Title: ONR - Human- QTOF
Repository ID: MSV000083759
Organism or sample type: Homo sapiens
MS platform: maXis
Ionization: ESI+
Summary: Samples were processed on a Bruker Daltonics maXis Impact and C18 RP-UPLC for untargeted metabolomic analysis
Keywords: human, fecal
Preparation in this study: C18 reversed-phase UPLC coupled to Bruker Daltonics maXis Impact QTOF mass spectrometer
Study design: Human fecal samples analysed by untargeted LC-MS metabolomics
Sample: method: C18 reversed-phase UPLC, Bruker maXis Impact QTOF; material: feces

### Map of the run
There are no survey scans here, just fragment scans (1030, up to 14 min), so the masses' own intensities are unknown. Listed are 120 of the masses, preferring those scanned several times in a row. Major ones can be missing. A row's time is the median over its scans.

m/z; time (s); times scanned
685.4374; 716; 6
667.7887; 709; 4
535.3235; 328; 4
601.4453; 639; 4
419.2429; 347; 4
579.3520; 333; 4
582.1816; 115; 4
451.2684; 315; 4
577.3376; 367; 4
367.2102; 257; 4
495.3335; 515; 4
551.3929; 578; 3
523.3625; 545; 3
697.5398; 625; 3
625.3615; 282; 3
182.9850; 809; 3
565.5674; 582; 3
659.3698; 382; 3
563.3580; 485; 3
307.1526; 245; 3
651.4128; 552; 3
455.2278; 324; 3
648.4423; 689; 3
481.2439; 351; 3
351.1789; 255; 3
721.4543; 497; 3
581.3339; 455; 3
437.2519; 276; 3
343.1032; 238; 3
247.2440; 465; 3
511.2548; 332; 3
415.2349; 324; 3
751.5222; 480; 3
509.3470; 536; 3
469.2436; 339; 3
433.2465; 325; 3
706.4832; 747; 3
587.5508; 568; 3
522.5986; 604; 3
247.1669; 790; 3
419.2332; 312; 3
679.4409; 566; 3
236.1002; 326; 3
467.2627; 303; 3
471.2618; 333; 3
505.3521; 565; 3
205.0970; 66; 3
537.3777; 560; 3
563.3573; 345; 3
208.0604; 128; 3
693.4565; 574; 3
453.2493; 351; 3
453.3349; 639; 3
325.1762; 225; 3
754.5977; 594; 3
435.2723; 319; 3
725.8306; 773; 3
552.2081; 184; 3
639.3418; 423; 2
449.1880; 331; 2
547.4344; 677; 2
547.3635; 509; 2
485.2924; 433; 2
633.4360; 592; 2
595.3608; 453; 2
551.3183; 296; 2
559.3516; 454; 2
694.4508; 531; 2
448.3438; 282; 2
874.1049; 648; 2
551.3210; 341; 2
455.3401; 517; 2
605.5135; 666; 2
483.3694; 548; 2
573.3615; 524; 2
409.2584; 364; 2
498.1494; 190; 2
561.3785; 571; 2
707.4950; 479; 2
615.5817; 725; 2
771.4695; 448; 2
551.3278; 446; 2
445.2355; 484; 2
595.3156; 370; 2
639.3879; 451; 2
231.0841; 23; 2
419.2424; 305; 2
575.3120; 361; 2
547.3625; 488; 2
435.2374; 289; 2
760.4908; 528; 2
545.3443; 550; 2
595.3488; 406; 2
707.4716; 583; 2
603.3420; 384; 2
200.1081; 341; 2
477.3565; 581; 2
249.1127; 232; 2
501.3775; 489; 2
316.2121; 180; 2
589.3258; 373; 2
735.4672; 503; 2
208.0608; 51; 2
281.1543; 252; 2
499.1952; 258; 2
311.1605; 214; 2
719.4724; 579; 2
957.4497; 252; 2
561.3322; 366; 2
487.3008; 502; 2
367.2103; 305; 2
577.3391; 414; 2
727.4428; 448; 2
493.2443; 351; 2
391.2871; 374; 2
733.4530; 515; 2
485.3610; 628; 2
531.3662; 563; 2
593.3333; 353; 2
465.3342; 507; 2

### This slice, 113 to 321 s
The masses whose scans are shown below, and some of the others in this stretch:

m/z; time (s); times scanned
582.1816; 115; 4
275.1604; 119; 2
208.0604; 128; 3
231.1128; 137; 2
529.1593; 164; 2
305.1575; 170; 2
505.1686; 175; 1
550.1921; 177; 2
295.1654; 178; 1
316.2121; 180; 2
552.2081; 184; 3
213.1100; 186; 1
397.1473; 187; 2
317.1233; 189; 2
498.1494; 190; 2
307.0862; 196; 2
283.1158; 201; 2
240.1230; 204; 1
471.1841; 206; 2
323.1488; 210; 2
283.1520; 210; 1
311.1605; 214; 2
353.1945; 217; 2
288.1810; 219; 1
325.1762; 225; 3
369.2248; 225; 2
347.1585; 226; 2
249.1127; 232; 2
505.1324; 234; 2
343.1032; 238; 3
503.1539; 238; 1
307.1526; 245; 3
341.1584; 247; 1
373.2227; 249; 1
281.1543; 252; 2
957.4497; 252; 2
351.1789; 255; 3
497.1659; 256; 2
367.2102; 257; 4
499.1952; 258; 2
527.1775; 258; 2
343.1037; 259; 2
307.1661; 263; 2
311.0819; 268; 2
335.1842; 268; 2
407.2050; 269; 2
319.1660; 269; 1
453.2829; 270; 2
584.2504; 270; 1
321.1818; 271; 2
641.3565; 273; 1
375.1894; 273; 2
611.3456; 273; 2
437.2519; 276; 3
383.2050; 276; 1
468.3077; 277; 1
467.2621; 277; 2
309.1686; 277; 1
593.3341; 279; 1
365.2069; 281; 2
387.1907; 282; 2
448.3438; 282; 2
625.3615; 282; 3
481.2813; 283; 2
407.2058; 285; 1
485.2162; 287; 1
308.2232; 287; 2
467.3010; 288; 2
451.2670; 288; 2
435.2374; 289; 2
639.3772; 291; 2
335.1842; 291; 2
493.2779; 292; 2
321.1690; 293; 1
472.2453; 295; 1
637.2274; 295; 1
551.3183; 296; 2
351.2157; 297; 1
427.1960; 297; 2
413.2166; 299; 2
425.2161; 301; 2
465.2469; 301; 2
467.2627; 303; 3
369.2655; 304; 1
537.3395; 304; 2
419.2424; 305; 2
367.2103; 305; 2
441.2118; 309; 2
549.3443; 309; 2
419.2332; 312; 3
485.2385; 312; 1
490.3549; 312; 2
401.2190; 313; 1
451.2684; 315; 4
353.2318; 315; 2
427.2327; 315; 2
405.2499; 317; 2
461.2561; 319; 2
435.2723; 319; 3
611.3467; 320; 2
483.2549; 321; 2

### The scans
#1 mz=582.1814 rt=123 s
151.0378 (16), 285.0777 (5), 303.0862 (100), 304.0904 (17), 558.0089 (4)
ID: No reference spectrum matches. Ranked ion formulas (unconfirmed): C26H32NO14+, score 0.28; C30H32NO9S+, score 0.13.

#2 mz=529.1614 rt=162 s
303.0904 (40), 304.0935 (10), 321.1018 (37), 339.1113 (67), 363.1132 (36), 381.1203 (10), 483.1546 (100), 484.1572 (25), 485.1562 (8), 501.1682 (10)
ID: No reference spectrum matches. Ranked ion formulas (unconfirmed): C29H25N2O8+, score 0.37. Neutral losses: CO to 501.1682, CH2O2 to 483.1546.

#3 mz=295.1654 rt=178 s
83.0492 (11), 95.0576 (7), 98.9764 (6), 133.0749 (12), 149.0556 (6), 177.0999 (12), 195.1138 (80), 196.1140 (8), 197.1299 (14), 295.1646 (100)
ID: Fragment formulas: 197.1299 C10H17N2O2+, 195.1138 C10H15N2O2+, 133.0749 C8H9N2+. Ion formula probably C15H23N2O4+. Confidence 0.61.

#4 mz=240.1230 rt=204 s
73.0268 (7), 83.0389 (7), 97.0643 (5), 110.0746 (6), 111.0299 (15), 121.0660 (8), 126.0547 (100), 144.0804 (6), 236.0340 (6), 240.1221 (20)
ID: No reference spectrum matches. Ranked ion formulas (unconfirmed): C12H18NO4+, score 0.65. Top candidate: [M+H]+ of C12H17NO4. Assuming C12H18NO4+: peaks explained: 126.0547 C6H8NO2+, 121.0660 C8H9O+.

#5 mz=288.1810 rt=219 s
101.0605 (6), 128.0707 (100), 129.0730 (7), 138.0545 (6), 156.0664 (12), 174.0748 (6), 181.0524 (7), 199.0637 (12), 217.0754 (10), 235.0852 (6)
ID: C14H26NO5+; most likely C14H25NO5 as [M+H]+. No structure assigned. Confidence 0.75.
Chance of each structure for C14H25NO5 [M+H]+:
  9% CC(C)(C)OC(=O)N1CCCC(C(=O)OCCCO)C1 (in silico)
  5% COCCOC(=O)C1CCCN(C(=O)OC(C)(C)C)C1 (in silico)
  86% something else

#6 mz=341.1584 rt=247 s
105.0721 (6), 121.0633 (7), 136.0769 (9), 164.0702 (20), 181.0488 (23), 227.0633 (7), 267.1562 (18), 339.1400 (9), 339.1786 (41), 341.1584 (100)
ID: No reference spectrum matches. Formula: undetermined. Neutral losses: C2H2O3 to 267.1562.

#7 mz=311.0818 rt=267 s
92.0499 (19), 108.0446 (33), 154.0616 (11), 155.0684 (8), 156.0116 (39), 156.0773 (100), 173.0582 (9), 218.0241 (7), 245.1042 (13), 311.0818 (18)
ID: Fragment formulas: 156.0773 C6H10N3O2+, 156.0116 C6H6NO2S+. Likely Sulfadimethoxine, COc1cc(NS(=O)(=O)c2ccc(N)cc2)nc(OC)n1 (C12H14N4O4S, [M+H]+). Confidence 0.79. Class: Benzene and substituted derivatives.
Chance of each structure for C12H14N4O4S [M+H]+:
  79% Sulfadimethoxine, COc1cc(NS(=O)(=O)c2ccc(N)cc2)nc(OC)n1
  9% sulphamoprine, COc1cc(OC)nc(NS(=O)(=O)c2ccc(N)cc2)n1
  5% Sulfadoxine, COc1ncnc(NS(=O)(=O)c2ccc(N)cc2)c1OC
  7% something else

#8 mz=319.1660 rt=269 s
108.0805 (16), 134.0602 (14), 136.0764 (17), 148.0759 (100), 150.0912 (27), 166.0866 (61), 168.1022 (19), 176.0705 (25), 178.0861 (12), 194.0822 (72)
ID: Peaks explained: 194.0822 C10H12NO3+, 148.0759 C9H10NO+. C17H23N2O4+; most likely C17H22N2O4 as [M+H]+. No structure assigned. Confidence 0.79.

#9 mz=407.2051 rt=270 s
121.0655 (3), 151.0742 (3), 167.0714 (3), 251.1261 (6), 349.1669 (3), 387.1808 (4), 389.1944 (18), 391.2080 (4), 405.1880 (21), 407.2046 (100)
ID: Ion formula probably C20H32NaO7+. Confidence 0.66.

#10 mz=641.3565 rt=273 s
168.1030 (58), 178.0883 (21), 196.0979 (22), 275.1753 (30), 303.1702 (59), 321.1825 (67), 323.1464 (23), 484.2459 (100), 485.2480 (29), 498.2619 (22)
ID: Ion formula probably C34H49N4O8+. Another ion of the same compound would help confirm this. Confidence 0.83.

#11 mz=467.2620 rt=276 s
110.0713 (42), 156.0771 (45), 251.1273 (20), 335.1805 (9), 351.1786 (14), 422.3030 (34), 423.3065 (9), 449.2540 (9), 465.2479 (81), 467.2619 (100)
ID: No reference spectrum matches. Ranked ion formulas (unconfirmed): C20H39N2O10+, score 0.28. Neutral losses: H2O to 449.2540.

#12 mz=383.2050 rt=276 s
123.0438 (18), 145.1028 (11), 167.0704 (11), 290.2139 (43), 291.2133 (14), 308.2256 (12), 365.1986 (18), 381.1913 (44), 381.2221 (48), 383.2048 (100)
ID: Ion formula probably C18H32NaO7+. A better scan would help confirm this.

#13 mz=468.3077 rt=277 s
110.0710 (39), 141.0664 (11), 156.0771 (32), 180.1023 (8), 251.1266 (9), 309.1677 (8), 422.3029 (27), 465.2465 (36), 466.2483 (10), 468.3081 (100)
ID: Fragment formulas: 156.0771 C6H10N3O2+, 110.0710 C5H8N3+. Ion formula probably C24H42N3O6+. Confidence 0.53.
Chance of each structure for C24H41N3O6 [M+H]+:
  11% CCCCCCCCC1OOC(CCCCCCCC(=O)NC(Cc2cnc[nH]2)C(=O)O)O1 (in silico)
  89% something else

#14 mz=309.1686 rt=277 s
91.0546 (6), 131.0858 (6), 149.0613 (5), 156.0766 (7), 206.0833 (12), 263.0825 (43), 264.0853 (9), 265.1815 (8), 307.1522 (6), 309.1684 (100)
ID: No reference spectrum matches. Formula: undetermined.

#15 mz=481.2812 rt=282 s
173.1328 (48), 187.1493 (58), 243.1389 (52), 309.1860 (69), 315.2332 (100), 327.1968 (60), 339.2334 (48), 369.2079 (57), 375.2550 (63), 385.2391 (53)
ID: Fragment formulas: 385.2391 C24H33O4+, 375.2550 C23H35O4+, 369.2079 C23H29O4+, 315.2332 C21H31O2+, 243.1389 C16H19O2+, 187.1493 C14H19+. Ion formula probably C26H41O8+. Confidence 0.76.

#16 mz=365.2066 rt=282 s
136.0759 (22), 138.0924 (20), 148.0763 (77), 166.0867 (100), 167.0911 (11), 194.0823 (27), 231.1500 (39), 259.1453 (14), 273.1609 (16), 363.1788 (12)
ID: Fragment formulas: 231.1500 C14H19N2O+, 166.0867 C9H12NO2+, 148.0763 C9H10NO+. Ion formula probably C19H29N2O5+. Confidence 0.75.

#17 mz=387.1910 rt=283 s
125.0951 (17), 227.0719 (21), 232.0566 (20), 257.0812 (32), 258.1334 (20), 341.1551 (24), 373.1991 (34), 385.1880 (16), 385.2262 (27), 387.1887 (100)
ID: Ion formula probably C19H28N2NaO5+. Another ion of the same compound would help confirm this. Confidence 0.74.

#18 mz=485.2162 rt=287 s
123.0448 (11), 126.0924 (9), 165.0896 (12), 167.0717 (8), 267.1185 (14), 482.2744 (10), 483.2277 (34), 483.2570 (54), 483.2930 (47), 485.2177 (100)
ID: Ion formula probably C25H34NaO8+. A better scan would help confirm this.

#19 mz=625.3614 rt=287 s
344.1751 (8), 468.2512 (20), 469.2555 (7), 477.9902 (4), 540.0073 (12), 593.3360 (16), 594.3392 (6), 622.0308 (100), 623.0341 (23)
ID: Ion formula C34H49N4O7+; adduct and structure open. A better scan would help confirm this. Some main peaks are unassigned, so the spectrum may be mixed.

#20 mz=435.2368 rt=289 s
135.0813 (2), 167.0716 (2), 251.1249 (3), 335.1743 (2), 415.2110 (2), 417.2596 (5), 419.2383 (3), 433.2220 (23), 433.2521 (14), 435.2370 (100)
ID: Peaks explained: 251.1249 C12H20NaO4+, 167.0716 C9H11O3+, 135.0813 C9H11O+. Ion formula probably C22H36NaO7+.

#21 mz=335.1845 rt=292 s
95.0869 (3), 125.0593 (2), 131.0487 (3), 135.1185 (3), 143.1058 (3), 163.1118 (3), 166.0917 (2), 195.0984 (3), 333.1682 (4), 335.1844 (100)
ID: Ion formula probably C17H28NaO5+. A better scan would help confirm this. Confidence 0.79.

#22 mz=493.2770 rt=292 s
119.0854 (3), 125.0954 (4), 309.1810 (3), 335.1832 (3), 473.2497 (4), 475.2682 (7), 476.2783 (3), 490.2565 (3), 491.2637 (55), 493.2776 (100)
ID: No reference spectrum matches. Ranked ion formulas (unconfirmed): C22H41N2O10+, score 0.46; C25H42NaO8+, score 0.18. Neutral losses: H2O to 475.2682.

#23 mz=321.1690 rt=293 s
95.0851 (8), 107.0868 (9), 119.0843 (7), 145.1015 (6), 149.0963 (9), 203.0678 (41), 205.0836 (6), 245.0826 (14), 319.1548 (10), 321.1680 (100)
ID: Ion formula probably C16H26NaO5+. A better scan would help confirm this. Confidence 0.84.
Chance of each structure for C16H26O5 [M+Na]+:
  19% Artemether, COC1OC2OC3(C)CCC4C(C)CCC(C1C)C24OO3
  81% something else

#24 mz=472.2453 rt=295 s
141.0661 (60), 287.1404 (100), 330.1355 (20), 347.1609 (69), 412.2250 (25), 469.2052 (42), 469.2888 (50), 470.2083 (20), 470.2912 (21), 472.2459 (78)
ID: C25H34N3O6+; most likely C25H33N3O6 as [M+H]+. No structure assigned. A better scan would help confirm this. Confidence 0.84.

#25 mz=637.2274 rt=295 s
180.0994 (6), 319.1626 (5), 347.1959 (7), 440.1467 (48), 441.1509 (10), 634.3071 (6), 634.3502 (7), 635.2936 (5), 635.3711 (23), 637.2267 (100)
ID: Ion formula probably C32H38NaO12+.

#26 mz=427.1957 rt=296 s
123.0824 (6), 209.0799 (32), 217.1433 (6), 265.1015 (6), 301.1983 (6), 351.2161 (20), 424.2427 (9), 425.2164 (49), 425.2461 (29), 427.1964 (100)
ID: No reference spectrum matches. Formula: undetermined. By mass alone: 123.0824 C8H11O+.

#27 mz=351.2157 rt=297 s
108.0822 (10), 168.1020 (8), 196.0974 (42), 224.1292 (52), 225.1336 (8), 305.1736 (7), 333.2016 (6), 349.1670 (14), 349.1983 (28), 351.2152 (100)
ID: Ion formula C20H31O5+; adduct and structure open. A better scan would help confirm this.

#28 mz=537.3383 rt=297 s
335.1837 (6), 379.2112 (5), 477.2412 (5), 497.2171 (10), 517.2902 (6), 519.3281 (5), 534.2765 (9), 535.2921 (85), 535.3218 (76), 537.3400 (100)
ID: Ion formula probably C29H49N2O5S+. Another ion of the same compound would help confirm this.

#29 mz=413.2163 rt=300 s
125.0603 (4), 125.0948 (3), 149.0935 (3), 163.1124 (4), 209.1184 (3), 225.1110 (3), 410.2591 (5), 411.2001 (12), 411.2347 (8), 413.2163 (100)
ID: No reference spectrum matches. Formula: undetermined.

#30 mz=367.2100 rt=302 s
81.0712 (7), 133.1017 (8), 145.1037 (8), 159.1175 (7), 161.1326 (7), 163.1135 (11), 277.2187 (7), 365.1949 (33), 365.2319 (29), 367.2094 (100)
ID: Ion formula probably C18H32NaO6+. A better scan would help confirm this. Confidence 0.87.

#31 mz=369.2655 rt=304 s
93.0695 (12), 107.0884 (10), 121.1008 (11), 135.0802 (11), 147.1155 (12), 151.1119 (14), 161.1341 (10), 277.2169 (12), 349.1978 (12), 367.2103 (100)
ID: Peaks explained: 277.2169 C18H29O2+, 151.1119 C10H15O+. C21H37O5+; most likely C21H36O5 as [M+H]+. No structure assigned.

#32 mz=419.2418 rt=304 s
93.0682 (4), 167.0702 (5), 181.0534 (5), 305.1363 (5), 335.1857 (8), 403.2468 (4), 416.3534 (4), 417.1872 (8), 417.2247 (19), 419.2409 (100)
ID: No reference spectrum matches. Formula: undetermined.

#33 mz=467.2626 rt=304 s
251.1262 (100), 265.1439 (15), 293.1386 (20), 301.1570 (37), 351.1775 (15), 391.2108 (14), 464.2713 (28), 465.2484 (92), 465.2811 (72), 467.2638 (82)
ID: C23H40NaO8+; most likely C23H40O8 as [M+Na]+. No structure assigned.

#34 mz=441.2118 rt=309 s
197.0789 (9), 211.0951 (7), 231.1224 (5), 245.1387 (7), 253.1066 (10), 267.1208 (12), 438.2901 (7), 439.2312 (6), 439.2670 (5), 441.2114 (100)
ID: Ion formula probably C20H34NaO9+.

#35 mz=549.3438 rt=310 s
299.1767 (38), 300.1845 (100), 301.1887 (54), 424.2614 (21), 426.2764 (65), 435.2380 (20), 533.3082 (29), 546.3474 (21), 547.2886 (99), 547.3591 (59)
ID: C32H45N4O4+; most likely C32H44N4O4 as [M+H]+. No structure assigned. Confidence 0.85. Class: Tetrapyrroles and derivatives. A better scan would help confirm this.

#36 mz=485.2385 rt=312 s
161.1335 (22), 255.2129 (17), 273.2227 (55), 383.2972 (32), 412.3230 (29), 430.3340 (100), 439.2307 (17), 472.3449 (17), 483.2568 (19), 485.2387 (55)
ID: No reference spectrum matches. Formula: undetermined. Neutral losses: CH2O2 to 439.2307, C12H20O10 to 161.1335.

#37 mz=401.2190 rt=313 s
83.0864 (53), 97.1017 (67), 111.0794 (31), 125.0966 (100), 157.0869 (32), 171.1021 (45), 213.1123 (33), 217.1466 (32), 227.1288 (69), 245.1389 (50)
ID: Fragment formulas: 227.1288 C12H19O4+, 125.0966 C8H13O+, 97.1017 C7H13+. Ion formula probably C20H33O8+. Confidence 0.78.

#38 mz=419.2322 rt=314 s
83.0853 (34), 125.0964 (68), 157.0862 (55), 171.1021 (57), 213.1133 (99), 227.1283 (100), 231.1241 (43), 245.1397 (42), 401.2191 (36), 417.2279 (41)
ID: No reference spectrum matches. Ranked ion formulas (unconfirmed): C20H35O9+, score 0.52. Top candidate: [M+H]+ of C20H34O9. Assuming C20H35O9+: peaks explained: 227.1283 C12H19O4+, 213.1133 C11H17O4+. Neutral losses: H2O to 401.2191.

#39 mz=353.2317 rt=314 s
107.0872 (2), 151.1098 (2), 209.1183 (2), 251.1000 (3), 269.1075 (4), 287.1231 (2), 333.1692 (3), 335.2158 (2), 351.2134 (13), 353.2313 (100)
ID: Ion formula C18H34NaO5+; adduct and structure open. A better scan would help confirm this.

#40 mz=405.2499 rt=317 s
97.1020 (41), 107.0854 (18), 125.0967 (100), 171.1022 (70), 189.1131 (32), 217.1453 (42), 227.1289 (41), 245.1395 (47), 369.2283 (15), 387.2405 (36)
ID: Fragment formulas: 171.1022 C9H15O3+, 125.0967 C8H13O+. Ion formula probably C20H37O8+.

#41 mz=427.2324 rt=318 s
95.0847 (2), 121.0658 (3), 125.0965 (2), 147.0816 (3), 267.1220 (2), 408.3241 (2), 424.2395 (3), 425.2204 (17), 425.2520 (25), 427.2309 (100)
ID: Ion formula C20H36NaO8+; adduct and structure open. A better scan would help confirm this.

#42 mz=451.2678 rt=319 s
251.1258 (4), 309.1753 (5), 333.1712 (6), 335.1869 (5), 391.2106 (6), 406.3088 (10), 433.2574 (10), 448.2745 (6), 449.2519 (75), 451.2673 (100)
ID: Ion formula probably C23H40NaO7+. A better scan would help confirm this.

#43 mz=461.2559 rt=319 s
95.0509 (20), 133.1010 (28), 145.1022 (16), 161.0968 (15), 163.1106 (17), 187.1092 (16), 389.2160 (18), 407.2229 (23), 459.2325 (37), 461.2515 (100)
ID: Ion formula probably C26H37O7+. A better scan would help confirm this. Confidence 0.90.
Chance of each structure for C26H36O7 [M+H]+:
  11% Tridesacetoxykhivorin, CC1(C)C(O)CC(O)C2(C)C1CC(O)C1(C)C2CCC2(C)C(c3ccoc3)OC(=O)C3OC321
  3% CC1(C)C(O)CC(O)C2(C)C1CC(=O)C1(C)C2CCC2(C)C(c3ccoc3)OC(=O)CC21O
  86% something else

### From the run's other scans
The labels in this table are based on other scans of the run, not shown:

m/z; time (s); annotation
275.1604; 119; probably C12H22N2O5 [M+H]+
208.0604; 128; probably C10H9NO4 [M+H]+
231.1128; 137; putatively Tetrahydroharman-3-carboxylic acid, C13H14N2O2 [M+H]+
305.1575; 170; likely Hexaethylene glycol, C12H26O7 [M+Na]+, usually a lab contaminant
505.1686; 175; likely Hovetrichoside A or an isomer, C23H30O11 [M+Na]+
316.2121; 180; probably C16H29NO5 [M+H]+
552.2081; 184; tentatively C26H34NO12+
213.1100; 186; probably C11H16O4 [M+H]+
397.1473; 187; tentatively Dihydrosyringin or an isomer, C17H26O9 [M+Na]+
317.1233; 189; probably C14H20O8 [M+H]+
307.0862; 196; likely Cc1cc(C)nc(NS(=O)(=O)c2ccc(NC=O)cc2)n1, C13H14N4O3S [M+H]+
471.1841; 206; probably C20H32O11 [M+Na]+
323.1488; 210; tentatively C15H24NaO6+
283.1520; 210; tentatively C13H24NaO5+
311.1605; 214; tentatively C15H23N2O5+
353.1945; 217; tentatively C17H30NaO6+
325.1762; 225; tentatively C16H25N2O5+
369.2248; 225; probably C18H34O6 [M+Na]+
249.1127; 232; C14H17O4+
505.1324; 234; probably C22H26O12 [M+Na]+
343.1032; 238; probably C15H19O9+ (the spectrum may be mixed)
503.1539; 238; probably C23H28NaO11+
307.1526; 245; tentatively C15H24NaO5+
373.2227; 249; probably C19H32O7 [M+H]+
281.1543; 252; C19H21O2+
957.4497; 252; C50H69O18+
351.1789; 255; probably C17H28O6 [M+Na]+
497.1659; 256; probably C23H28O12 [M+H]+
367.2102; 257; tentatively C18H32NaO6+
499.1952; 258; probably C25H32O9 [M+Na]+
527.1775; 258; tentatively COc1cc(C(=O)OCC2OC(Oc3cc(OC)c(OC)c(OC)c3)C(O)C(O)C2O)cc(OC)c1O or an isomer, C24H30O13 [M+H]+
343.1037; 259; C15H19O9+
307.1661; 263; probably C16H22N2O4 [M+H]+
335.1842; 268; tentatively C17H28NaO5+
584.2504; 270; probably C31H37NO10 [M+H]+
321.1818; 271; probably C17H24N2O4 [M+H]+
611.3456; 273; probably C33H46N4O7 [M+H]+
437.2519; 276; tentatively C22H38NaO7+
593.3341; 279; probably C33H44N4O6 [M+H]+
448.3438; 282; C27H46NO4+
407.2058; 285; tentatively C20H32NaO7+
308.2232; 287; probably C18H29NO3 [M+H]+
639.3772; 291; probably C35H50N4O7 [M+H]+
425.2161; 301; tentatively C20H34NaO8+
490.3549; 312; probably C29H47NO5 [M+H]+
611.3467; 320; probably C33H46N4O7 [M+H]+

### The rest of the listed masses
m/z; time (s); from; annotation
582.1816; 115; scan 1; unknown
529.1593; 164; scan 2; unknown
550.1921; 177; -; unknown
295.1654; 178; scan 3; tentatively C15H23N2O4+
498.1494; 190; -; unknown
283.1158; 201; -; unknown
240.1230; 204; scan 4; unknown
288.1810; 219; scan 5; probably C14H25NO5 [M+H]+
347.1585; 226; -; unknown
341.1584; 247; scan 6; unknown
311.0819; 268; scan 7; likely Sulfadimethoxine, C12H14N4O4S [M+H]+, often an added standard
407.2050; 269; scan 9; tentatively C20H32NaO7+
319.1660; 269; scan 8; probably C17H22N2O4 [M+H]+
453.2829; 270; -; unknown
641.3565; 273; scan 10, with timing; probably [2M+H]+ of the molecule that gives 321.1818 (C17H24N2O4)
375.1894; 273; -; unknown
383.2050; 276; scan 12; tentatively C18H32NaO7+
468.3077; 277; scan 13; tentatively C24H42N3O6+
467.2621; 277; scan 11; unknown
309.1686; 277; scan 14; unknown
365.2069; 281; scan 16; tentatively C19H29N2O5+
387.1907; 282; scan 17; tentatively C19H28N2NaO5+
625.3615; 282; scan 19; probably C34H49N4O7+ (the spectrum may be mixed)
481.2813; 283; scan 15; tentatively C26H41O8+
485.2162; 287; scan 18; tentatively C25H34NaO8+
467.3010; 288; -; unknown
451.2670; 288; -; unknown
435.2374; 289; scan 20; tentatively C22H36NaO7+
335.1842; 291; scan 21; tentatively C17H28NaO5+
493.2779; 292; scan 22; unknown
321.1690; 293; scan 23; tentatively C16H26NaO5+
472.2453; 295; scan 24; probably C25H33N3O6 [M+H]+
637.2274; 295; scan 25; tentatively C32H38NaO12+
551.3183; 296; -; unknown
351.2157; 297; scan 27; probably C20H31O5+
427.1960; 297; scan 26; unknown
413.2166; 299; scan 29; unknown
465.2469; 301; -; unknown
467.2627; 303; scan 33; probably C23H40O8 [M+Na]+
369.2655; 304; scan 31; probably C21H36O5 [M+H]+
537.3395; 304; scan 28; tentatively C29H49N2O5S+
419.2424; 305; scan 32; unknown
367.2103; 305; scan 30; tentatively C18H32NaO6+
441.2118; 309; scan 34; tentatively C20H34NaO9+
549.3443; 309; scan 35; probably C32H44N4O4 [M+H]+
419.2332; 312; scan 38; unknown
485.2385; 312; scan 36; unknown
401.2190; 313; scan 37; tentatively C20H33O8+
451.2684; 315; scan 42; tentatively C23H40NaO7+
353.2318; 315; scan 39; probably C18H34NaO5+
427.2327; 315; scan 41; probably C20H36NaO8+
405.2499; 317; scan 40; tentatively C20H37O8+
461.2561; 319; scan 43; tentatively C26H37O7+
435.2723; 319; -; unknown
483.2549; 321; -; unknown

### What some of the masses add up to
- At 271 s, 2 masses probably come from one molecule, C17H24N2O4: 321.1818 [M+H]+ and 641.3565 [2M+H]+.